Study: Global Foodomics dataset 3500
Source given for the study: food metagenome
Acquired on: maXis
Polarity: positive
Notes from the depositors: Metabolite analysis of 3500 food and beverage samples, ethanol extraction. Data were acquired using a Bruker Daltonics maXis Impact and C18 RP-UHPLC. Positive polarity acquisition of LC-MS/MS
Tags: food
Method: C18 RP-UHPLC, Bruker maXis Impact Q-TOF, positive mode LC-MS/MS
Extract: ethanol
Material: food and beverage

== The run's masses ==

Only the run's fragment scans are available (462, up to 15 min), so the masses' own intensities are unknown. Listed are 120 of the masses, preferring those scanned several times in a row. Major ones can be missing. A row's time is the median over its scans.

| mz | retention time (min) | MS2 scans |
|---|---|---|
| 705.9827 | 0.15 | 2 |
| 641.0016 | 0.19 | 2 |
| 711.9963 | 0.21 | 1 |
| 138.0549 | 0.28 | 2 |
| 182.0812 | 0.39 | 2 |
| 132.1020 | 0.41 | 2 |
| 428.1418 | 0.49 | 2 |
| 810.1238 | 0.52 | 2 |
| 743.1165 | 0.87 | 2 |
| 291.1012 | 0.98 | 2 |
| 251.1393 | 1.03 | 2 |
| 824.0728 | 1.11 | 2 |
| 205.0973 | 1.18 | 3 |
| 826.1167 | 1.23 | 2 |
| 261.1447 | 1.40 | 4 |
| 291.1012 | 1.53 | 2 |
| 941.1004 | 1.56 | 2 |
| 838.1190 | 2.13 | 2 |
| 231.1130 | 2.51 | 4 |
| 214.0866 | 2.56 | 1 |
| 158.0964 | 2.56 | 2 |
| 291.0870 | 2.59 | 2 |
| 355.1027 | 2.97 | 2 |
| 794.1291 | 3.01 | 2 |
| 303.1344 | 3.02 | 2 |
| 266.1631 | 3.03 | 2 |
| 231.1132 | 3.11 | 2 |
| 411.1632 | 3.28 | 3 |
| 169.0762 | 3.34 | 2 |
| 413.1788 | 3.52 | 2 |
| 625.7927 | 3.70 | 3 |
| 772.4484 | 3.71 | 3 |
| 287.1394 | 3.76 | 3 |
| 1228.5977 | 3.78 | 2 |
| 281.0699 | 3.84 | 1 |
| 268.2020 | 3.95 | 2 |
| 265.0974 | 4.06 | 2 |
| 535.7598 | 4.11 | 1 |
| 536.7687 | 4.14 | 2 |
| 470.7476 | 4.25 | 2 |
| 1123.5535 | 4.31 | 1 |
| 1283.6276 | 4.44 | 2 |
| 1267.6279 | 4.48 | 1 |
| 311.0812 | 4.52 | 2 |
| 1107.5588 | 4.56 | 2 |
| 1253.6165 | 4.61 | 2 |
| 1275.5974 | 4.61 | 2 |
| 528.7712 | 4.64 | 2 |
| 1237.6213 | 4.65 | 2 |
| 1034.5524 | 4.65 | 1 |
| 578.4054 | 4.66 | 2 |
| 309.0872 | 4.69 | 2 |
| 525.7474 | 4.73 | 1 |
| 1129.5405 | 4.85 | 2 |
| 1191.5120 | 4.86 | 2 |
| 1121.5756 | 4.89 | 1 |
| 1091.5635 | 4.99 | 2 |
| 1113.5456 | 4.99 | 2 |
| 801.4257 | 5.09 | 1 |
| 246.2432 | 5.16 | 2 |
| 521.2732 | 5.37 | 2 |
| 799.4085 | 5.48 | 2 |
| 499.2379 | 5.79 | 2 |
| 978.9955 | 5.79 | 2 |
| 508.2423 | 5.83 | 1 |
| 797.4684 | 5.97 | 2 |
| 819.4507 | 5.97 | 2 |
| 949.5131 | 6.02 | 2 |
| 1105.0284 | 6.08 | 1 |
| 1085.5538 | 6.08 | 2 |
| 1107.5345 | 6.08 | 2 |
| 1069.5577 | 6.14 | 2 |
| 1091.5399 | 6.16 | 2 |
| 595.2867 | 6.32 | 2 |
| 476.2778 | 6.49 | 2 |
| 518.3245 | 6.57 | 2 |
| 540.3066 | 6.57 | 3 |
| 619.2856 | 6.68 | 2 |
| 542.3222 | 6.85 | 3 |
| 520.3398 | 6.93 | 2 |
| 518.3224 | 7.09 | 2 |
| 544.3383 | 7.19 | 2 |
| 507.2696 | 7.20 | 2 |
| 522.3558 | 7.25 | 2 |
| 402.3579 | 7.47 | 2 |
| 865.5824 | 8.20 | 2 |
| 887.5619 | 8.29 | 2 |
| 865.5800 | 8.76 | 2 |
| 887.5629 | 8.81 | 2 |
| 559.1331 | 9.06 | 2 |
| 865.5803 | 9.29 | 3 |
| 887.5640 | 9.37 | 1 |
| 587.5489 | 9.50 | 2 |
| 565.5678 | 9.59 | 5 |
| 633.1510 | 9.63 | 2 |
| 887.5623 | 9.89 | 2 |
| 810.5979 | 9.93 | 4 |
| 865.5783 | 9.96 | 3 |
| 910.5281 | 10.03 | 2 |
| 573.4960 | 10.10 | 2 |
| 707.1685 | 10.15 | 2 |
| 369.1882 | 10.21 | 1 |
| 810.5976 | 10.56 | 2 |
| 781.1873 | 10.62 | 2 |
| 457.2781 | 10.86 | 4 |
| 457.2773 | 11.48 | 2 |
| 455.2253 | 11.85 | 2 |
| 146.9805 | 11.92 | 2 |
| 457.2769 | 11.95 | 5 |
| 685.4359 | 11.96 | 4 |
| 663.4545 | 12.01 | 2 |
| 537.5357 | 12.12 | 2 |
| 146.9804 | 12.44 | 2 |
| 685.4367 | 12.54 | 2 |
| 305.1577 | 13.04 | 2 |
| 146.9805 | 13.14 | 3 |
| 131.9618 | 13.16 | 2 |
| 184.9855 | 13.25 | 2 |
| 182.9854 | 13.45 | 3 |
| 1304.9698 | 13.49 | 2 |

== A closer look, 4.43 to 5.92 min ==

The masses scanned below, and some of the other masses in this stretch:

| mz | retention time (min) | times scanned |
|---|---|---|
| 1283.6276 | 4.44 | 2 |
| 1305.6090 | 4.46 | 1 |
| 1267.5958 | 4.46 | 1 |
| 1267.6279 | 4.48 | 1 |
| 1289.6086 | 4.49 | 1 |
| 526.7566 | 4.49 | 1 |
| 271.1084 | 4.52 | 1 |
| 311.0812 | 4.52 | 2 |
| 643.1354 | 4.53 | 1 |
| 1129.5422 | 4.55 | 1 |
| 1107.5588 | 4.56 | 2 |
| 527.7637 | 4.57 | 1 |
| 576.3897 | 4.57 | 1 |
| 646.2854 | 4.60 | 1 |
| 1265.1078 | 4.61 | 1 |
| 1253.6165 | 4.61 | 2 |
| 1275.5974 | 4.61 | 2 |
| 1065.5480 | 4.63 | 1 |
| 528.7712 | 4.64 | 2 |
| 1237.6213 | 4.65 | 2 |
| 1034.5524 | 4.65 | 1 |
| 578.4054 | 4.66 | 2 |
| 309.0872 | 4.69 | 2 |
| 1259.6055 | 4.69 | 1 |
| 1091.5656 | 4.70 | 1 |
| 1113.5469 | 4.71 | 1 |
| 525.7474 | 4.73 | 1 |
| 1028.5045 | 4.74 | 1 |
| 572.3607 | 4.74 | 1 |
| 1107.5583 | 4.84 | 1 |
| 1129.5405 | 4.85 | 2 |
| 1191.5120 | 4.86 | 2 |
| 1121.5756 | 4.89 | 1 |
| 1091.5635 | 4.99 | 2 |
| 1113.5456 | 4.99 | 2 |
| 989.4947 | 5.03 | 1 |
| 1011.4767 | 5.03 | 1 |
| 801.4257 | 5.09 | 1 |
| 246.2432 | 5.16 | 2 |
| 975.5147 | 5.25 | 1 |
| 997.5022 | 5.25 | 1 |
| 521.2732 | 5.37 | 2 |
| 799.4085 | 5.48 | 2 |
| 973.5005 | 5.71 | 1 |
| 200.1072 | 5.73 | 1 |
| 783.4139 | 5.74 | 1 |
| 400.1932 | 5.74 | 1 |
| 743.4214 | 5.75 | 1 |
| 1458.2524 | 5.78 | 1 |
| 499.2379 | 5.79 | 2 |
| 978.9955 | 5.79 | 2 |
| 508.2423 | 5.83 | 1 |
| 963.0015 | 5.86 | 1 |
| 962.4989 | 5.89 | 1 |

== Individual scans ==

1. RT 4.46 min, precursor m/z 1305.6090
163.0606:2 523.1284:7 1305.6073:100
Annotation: Ion formula C60H98NaO29+; adduct and structure open. Another ion of the same compound would help confirm this.

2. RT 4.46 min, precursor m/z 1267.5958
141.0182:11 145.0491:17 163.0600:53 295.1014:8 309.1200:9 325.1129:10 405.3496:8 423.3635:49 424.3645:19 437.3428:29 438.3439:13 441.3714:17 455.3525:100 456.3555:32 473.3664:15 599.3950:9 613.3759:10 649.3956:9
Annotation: Tentatively dianversicoside G, CC1(C)CCC2(C(=O)OC3OC(COC4OC(CO)C(O)C(O)C4OC4OC(CO)C(O)C(O)C4O)C(O)C(OC4OC(CO)C(O)C(O)C4O)C3O)CCC3(C)C(=CCC4C5(C)CCC(OC6OCC(O)C(O)C6O)C(C)(C(=O)O)C5CCC43C)C2C1 or a related isomer (C59H94O29, [M+H]+). Confidence 0.68. Class: Prenol lipids.
Peak formulas, by exact mass:
  141.0182 C6H5O4+
  145.0491 C6H9O4+
  163.0600 C6H11O5+
  325.1129 C12H21O10+
  423.3635 C30H47O+
  437.3428 C30H45O2+
  455.3525 C30H47O3+

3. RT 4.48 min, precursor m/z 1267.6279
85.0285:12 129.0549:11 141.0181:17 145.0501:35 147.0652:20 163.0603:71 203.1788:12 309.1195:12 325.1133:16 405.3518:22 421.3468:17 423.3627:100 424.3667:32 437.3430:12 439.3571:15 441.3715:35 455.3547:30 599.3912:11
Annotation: Tentatively CC1OC(OC2C(OC3C(OC4CCC5(C)C(CCC6(C)C5CC=C5C7CC(C)(C)CC(OC8OC(CO)C(O)C(O)C8OC8OC(CO)C(O)C(O)C8O)C7(C)CCC56C)C4(C)CO)OC(C(=O)O)C(O)C3O)OC(CO)C(O)C2O)C(O)C(O)C1O or a related isomer (C60H98O28, [M+H]+). Confidence 0.51. Class: Prenol lipids.
Peak formulas, by exact mass:
  85.0285 C4H5O2+
  129.0549 C6H9O3+
  141.0181 C6H5O4+
  145.0501 C6H9O4+
  147.0652 C6H11O4+
  163.0603 C6H11O5+
  203.1788 C15H23+
  325.1133 C12H21O10+
  405.3518 C30H45+
  421.3468 C30H45O+
  423.3627 C30H47O+
  437.3430 C30H45O2+
  439.3571 C30H47O2+

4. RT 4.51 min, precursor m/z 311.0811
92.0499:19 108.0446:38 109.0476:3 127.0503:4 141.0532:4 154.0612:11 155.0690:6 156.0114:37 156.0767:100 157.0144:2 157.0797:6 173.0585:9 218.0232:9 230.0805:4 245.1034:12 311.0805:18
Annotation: [M+H]+ of C12H14N4O4S, probably Sulfadimethoxine, COc1cc(NS(=O)(=O)c2ccc(N)cc2)nc(OC)n1. Confidence 0.79. Class: Benzene and substituted derivatives.
Peak formulas, by exact mass:
  92.0499 C6H6N+
  108.0446 C6H6NO+
  154.0612 C6H8N3O2+ (C6H7NO2S lost)
  156.0114 C6H6NO2S+ (C6H9N3O2 lost)
  156.0767 C6H10N3O2+ (C6H5NO2S lost)
  218.0232 C6H8N3O4S+ (C6H7N lost)
  245.1034 C12H13N4O2+ (H2O2S lost)
  311.0805 precursor
Chance of each structure for C12H14N4O4S [M+H]+:
  0.79 Sulfadimethoxine, COc1cc(NS(=O)(=O)c2ccc(N)cc2)nc(OC)n1
  0.09 sulphamoprine, COc1cc(OC)nc(NS(=O)(=O)c2ccc(N)cc2)n1
  0.05 Sulfadoxine, COc1ncnc(NS(=O)(=O)c2ccc(N)cc2)c1OC
  0.07 other

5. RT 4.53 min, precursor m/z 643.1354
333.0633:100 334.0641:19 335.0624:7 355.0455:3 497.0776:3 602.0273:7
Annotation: Elutes with scan 4, and together they fit one molecule, C12H14N4O4S, as [M+H]+ there and [2M+Na]+ here. That would make the ion C24H28N8NaO8S2+.

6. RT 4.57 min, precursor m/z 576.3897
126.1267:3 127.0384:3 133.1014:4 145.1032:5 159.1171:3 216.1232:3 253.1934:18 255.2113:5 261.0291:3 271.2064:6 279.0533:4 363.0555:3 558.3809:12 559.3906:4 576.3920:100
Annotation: Ion formula probably C33H54NO7+.

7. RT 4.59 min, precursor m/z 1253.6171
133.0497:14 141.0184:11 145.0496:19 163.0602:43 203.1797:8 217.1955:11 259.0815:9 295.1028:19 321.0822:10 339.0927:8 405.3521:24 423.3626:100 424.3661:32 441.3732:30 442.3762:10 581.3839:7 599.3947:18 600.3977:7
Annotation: Tentatively CC1(C)CC(OC2OCC(O)C(O)C2OC2OC(CO)C(O)C(O)C2O)C2(C)CCC3(C)C(=CCC4C5(C)CCC(OC6OC(C(=O)O)C(O)C(O)C6OC6OC(CO)C(O)C(O)C6OC6OC(CO)C(O)C(O)C6O)C(C)(CO)C5CCC43C)C2C1 or a related isomer (C59H96O28, [M+H]+). Confidence 0.51.
Peak formulas, by exact mass:
  133.0497 C5H9O4+
  141.0184 C6H5O4+
  145.0496 C6H9O4+
  163.0602 C6H11O5+
  203.1797 C15H23+
  217.1955 C16H25+
  259.0815 C11H15O7+
  295.1028 C11H19O9+
  321.0822 C12H17O10+
  339.0927 C12H19O11+
  405.3521 C30H45+
  423.3626 C30H47O+
  441.3732 C30H49O2+

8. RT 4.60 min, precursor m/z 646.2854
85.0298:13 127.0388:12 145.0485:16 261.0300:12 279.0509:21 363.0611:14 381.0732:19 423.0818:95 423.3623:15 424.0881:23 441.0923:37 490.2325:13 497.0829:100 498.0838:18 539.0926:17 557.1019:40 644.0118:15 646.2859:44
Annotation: Small ions: 127.0388 C6H7O3+.

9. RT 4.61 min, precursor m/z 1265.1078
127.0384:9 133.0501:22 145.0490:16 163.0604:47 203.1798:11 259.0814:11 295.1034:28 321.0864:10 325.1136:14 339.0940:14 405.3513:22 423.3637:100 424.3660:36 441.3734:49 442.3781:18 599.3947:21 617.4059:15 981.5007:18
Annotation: Small ions: 163.0604 C6H11O5+, 133.0501 C5H9O4+.

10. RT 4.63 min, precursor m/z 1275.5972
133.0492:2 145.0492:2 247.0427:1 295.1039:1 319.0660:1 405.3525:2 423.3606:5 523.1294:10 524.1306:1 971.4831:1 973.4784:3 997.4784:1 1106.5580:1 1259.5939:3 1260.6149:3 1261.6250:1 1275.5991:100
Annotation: Elutes with scan 7, and together they fit one molecule, C59H96O28, as [M+H]+ there and [M+Na]+ here. That would make the ion C59H96NaO28+.

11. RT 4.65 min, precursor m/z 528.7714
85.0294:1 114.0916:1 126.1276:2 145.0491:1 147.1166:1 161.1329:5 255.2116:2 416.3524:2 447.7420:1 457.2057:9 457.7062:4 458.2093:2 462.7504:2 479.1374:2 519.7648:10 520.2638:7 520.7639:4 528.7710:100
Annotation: Small ions: 161.1329 C12H17+, 147.1166 C11H15+, 126.1276 C8H16N+, 114.0916 C6H12NO+.

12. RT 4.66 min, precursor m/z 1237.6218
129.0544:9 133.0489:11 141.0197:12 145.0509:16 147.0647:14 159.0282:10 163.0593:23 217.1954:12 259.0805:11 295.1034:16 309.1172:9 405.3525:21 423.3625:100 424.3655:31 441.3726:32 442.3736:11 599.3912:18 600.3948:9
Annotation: Likely formula C59H96O27 ([M+H]+, ion C59H97O27+). Confidence 0.96.
Peak formulas, by exact mass:
  129.0544 C6H9O3+
  133.0489 C5H9O4+
  147.0647 C6H11O4+
  159.0282 C6H7O5+
  163.0593 C6H11O5+
  217.1954 C16H25+
  259.0805 C11H15O7+
  295.1034 C11H19O9+
  405.3525 C30H45+
  423.3625 C30H47O+
  441.3726 C30H49O2+
Chance of each structure for C59H96O27 [M+H]+:
  0.07 CC1OC(OC2C(OC3C(C(=O)O)OC(OC4CCC5(C)C(CCC6(C)C5CCC57OCC8(CCC(C)(C)CC85)C(O)CC67C)C4(C)C)C(OC4OC(CO)C(OC5OC(CO)C(O)C5O)C(O)C4O)C3O)OC(CO)C(O)C2O)C(O)C(O)C1O
  0.06 CC1OC(OC2C(OC3C(O)C(C(=O)O)OC(OC4CCC5(C)C(CCC6(C)C5CCC57OCC8(CCC(C)(C)CC85)C(O)CC67C)C4(C)C)C3OC3OC(CO)C(OC4OCC(O)C(O)C4O)C(O)C3O)OC(CO)C(O)C2O)C(O)C(O)C1O
  0.04 CC1OC(OC2C(OC3C(OC4CCC5(C)C(CCC6(C)C5CC=C5C7CC(C)(C)CC(OC8OCC(O)C(O)C8OC8OC(CO)C(O)C(O)C8O)C7(C)CCC56C)C4(C)CO)OC(C(=O)O)C(O)C3O)OC(CO)C(O)C2O)C(O)C(O)C1O
  0.83 other

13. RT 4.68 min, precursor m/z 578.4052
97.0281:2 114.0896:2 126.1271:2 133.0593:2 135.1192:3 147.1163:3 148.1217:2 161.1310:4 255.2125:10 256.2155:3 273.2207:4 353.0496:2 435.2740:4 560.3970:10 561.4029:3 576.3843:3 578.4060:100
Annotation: Ion formula C33H56NO7+; adduct and structure open. A better scan would help confirm this.

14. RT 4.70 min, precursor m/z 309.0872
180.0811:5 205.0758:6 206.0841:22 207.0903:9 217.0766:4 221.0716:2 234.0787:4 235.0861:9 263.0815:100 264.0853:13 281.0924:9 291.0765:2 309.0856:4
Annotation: [M+H]+ of C17H12N2O4, probably Flazin, O=C(O)c1cc2c([nH]c3ccccc32)c(-c2ccc(CO)o2)n1. Confidence 0.81. Class: Harmala alkaloids.
Peak formulas, by exact mass:
  180.0811 C13H10N+ (C4H3NO4 lost)
  205.0758 C14H9N2+ (C3H4O4 lost)
  206.0841 C14H10N2+•
  235.0861 C15H11N2O+ (C2H2O3 lost)
  263.0815 C16H11N2O2+ (CH2O2 lost)
  281.0924 C16H13N2O3+ (CO lost)
  309.0856 precursor
Chance of each structure for C17H12N2O4 [M+H]+:
  0.81 Flazin, O=C(O)c1cc2c([nH]c3ccccc32)c(-c2ccc(CO)o2)n1
  0.19 other

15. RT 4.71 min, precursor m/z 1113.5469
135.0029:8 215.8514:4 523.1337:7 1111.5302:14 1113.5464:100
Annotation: Ion formula probably C53H86NaO23+.

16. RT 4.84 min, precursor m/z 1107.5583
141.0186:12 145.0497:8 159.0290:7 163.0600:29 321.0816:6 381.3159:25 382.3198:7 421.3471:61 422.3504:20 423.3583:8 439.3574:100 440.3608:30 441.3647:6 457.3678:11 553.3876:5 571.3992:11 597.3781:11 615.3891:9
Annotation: Level 3: C53H86O24 | [M+H]+ | CC1(C)CC2C3=CCC4C5(C)CCC(OC6OC(C(=O)O)C(O)C(O)C6OC6OC(CO)C(O)C(O)C6O)C(C)(CO)C5CCC4(C)C3(C)CCC2(C)C(OC2OCC(O)C(OC3OC(CO)C(O)C(O)C3O)C2O)C1O or isomer. Class: Prenol lipids.
Peak formulas, by exact mass:
  141.0186 C6H5O4+
  145.0497 C6H9O4+
  159.0290 C6H7O5+
  163.0600 C6H11O5+
  321.0816 C12H17O10+
  381.3159 C27H41O+
  421.3471 C30H45O+
  439.3574 C30H47O2+
  457.3678 C30H49O3+
  615.3891 C36H55O8+

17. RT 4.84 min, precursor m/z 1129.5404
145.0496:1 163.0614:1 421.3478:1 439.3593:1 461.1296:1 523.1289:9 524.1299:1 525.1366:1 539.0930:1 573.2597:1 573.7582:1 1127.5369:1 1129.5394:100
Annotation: Elutes with scan 16, and together they fit one molecule, C53H86O24, as [M+H]+ there and [M+Na]+ here. That would make the ion C53H86NaO24+.

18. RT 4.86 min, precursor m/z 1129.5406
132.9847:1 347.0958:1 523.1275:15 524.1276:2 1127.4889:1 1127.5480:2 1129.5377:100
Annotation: Appears at about the same time as scan 16, and the two masses fit one molecule, C53H86O24, as [M+H]+ there and [M+Na]+ here. The ion is then C53H86NaO24+.

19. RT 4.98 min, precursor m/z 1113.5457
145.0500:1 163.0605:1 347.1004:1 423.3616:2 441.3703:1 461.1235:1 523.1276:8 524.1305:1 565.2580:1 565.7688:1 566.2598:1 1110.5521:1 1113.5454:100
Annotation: Ion formula probably C53H86NaO23+.

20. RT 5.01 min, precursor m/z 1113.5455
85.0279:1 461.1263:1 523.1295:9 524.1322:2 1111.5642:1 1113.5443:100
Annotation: Ion formula probably C53H86NaO23+.

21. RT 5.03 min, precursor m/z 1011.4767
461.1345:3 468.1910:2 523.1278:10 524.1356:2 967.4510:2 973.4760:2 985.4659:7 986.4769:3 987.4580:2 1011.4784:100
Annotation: Likely formula C48H76O21 ([M+Na]+, ion C48H76NaO21+).

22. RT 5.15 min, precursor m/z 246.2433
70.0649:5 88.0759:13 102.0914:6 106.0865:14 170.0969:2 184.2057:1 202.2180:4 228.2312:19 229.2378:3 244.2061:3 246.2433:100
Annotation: Ion formula C14H32NO2+; adduct and structure open. Confidence 1.00.
Peak formulas, by exact mass:
  184.2057 C12H26N+ (C2H6O2 lost)
  246.2433 precursor

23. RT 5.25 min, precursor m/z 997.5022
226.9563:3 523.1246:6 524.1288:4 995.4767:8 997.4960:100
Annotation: Ion formula C48H78NaO20+; adduct and structure open. Another ion of the same compound would help confirm this.

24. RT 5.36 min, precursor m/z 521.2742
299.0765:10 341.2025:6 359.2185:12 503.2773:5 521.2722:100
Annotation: Likely formula C26H42O9 ([M+Na]+, ion C26H42NaO9+). A better scan would help confirm this. Confidence 0.90.
Peak formulas, by exact mass:
  299.0765 C13H15O8+
  359.2185 C20H32NaO4+ (C6H10O5 lost)
  521.2722 precursor

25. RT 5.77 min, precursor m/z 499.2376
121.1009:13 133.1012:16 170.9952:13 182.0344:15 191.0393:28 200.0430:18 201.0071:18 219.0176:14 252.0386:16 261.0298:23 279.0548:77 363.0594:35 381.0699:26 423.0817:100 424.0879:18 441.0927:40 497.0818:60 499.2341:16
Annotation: Small ions: 133.1012 C10H13+, 121.1009 C9H13+.

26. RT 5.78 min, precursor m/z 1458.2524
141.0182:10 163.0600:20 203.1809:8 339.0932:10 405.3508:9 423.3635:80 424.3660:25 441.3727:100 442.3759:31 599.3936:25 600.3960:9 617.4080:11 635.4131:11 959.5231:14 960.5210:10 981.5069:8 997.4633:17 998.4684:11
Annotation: Small ions: 163.0600 C6H11O5+, 141.0182 C6H5O4+.

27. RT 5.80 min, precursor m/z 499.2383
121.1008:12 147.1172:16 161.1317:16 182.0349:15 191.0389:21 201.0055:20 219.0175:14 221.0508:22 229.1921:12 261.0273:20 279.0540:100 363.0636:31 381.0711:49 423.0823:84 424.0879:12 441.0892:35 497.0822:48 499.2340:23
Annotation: Small ions: 147.1172 C11H15+.

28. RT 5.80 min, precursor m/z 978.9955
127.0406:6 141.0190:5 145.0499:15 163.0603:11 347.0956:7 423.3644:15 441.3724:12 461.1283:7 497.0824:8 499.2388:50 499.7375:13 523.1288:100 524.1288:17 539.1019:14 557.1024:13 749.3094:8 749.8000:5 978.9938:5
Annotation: Small ions: 163.0603 C6H11O5+, 145.0499 C6H9O4+.

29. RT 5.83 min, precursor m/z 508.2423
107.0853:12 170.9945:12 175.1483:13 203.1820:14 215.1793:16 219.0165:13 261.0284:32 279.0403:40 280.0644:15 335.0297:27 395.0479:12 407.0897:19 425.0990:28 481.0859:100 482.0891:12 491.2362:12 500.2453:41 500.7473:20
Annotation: Small ions: 107.0853 C8H11+.

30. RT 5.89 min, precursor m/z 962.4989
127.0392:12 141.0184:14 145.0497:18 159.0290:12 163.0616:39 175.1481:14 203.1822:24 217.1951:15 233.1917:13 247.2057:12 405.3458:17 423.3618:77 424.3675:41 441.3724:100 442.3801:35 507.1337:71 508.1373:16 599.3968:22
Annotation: Small ions: 159.0290 C6H7O5+, 145.0497 C6H9O4+, 141.0184 C6H5O4+, 127.0392 C6H7O3+.

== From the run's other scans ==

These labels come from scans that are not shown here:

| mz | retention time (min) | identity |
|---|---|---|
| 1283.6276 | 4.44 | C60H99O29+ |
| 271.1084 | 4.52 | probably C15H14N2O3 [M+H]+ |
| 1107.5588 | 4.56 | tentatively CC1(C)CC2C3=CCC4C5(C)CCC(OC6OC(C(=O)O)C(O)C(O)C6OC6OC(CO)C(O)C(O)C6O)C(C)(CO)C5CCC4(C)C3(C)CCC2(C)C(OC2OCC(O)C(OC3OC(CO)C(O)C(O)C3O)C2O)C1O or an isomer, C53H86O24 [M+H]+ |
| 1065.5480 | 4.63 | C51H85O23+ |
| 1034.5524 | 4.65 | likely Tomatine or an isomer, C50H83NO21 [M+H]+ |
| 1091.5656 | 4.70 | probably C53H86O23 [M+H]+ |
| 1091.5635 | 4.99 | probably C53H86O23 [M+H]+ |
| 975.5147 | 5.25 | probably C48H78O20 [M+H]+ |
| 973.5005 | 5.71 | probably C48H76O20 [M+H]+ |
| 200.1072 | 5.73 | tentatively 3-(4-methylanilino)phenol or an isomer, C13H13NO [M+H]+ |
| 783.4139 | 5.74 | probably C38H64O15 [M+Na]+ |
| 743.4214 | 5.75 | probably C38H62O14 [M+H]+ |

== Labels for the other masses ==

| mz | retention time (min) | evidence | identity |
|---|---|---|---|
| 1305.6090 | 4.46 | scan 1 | probably C60H98NaO29+ |
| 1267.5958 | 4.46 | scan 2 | tentatively dianversicoside G or an isomer, C59H94O29 [M+H]+ |
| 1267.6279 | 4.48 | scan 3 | tentatively CC1OC(OC2C(OC3C(OC4CCC5(C)C(CCC6(C)C5CC=C5C7CC(C)(C)CC(OC8OC(CO)C(O)C(O)C8OC8OC(CO)C(O)C(O)C8O)C7(C)CCC56C)C4(C)CO)OC(C(=O)O)C(O)C3O)OC(CO)C(O)C2O)C(O)C(O)C1O or an isomer, C60H98O28 [M+H]+ |
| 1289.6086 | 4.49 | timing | probably [M+Na]+ of the molecule that gives 1267.6279 (C60H98O28) |
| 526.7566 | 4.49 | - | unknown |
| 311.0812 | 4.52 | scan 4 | likely Sulfadimethoxine, C12H14N4O4S [M+H]+, often an added standard |
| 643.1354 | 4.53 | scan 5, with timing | probably [2M+Na]+ of the molecule that gives 311.0812 (likely Sulfadimethoxine), often an added standard |
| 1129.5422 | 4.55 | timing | probably [M+Na]+ of the molecule that gives 1107.5588 (C53H86O24) |
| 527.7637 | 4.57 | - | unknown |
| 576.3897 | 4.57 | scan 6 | tentatively C33H54NO7+ |
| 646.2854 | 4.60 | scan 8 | unknown |
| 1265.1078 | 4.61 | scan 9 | unknown |
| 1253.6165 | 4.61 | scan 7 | tentatively CC1(C)CC(OC2OCC(O)C(O)C2OC2OC(CO)C(O)C(O)C2O)C2(C)CCC3(C)C(=CCC4C5(C)CCC(OC6OC(C(=O)O)C(O)C(O)C6OC6OC(CO)C(O)C(O)C6OC6OC(CO)C(O)C(O)C6O)C(C)(CO)C5CCC43C)C2C1 or an isomer, C59H96O28 [M+H]+ |
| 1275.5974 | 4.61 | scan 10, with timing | probably [M+Na]+ of the molecule that gives 1253.6165 (C59H96O28) |
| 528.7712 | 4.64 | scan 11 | unknown |
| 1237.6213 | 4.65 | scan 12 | probably C59H96O27 [M+H]+ |
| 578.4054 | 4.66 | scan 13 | probably C33H56NO7+ |
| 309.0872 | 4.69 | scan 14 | likely Flazin, C17H12N2O4 [M+H]+ |
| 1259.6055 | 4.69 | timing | probably [M+Na]+ of the molecule that gives 1237.6213 (C59H96O27) |
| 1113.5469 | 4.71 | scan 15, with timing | probably [M+Na]+ of the molecule that gives 1091.5656 (C53H86O23) |
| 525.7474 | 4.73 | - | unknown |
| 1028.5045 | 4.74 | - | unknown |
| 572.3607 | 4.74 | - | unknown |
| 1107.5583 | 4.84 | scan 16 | tentatively CC1(C)CC2C3=CCC4C5(C)CCC(OC6OC(C(=O)O)C(O)C(O)C6OC6OC(CO)C(O)C(O)C6O)C(C)(CO)C5CCC4(C)C3(C)CCC2(C)C(OC2OCC(O)C(OC3OC(CO)C(O)C(O)C3O)C2O)C1O or an isomer, C53H86O24 [M+H]+ |
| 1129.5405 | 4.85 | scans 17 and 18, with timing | probably [M+Na]+ of the molecule that gives 1107.5583 (C53H86O24) |
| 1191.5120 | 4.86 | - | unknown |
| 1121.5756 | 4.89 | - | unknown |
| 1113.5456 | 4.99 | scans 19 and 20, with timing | probably [M+Na]+ of the molecule that gives 1091.5635 (C53H86O23) |
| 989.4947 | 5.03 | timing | probably [M+H]+ of the molecule that gives 1011.4767 (C48H76O21) |
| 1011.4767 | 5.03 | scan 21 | probably C48H76O21 [M+Na]+ |
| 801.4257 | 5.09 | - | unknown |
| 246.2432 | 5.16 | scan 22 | C14H32NO2+ |
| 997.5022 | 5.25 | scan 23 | probably C48H78NaO20+ |
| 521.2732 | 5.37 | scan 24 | probably C26H42O9 [M+Na]+ |
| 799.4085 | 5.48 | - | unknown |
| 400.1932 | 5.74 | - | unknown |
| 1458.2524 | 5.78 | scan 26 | unknown |
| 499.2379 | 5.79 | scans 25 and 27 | unknown |
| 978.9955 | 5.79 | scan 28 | unknown |
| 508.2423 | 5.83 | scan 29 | unknown |
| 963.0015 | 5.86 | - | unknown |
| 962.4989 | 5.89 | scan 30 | unknown |

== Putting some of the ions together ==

- At 4.48 min, 2 masses probably come from one molecule, tentatively CC1OC(OC2C(OC3C(OC4CCC5(C)C(CCC6(C)C5CC=C5C7CC(C)(C)CC(OC8OC(CO)C(O)C(O)C8OC8OC(CO)C(O)C(O)C8O)C7(C)CCC56C)C4(C)CO)OC(C(=O)O)C(O)C3O)OC(CO)C(O)C2O)C(O)C(O)C1O or an isomer (C60H98O28): 1267.6279 [M+H]+ and 1289.6086 [M+Na]+.
- At 4.52 min, 2 masses probably come from one molecule, likely Sulfadimethoxine (C12H14N4O4S), often an added standard: 311.0812 [M+H]+ and 643.1354 [2M+Na]+.
- At 4.56 min, 2 masses probably come from one molecule, tentatively CC1(C)CC2C3=CCC4C5(C)CCC(OC6OC(C(=O)O)C(O)C(O)C6OC6OC(CO)C(O)C(O)C6O)C(C)(CO)C5CCC4(C)C3(C)CCC2(C)C(OC2OCC(O)C(OC3OC(CO)C(O)C(O)C3O)C2O)C1O or an isomer (C53H86O24): 1107.5588 [M+H]+ and 1129.5422 [M+Na]+.
- At 4.61 min, 2 masses probably come from one molecule, tentatively CC1(C)CC(OC2OCC(O)C(O)C2OC2OC(CO)C(O)C(O)C2O)C2(C)CCC3(C)C(=CCC4C5(C)CCC(OC6OC(C(=O)O)C(O)C(O)C6OC6OC(CO)C(O)C(O)C6OC6OC(CO)C(O)C(O)C6O)C(C)(CO)C5CCC43C)C2C1 or an isomer (C59H96O28): 1253.6165 [M+H]+ and 1275.5974 [M+Na]+.
- At 4.65 min, 2 masses probably come from one molecule, C59H96O27: 1237.6213 [M+H]+ and 1259.6055 [M+Na]+.
- At 4.70 min, 2 masses probably come from one molecule, C53H86O23: 1091.5656 [M+H]+ and 1113.5469 [M+Na]+.
- At 4.84 min, 2 masses probably come from one molecule, tentatively CC1(C)CC2C3=CCC4C5(C)CCC(OC6OC(C(=O)O)C(O)C(O)C6OC6OC(CO)C(O)C(O)C6O)C(C)(CO)C5CCC4(C)C3(C)CCC2(C)C(OC2OCC(O)C(OC3OC(CO)C(O)C(O)C3O)C2O)C1O or an isomer (C53H86O24): 1107.5583 [M+H]+ and 1129.5405 [M+Na]+.
- At 4.99 min, 2 masses probably come from one molecule, C53H86O23: 1091.5635 [M+H]+ and 1113.5456 [M+Na]+.
- At 5.03 min, 2 masses probably come from one molecule, C48H76O21: 1011.4767 [M+Na]+ and 989.4947 [M+H]+.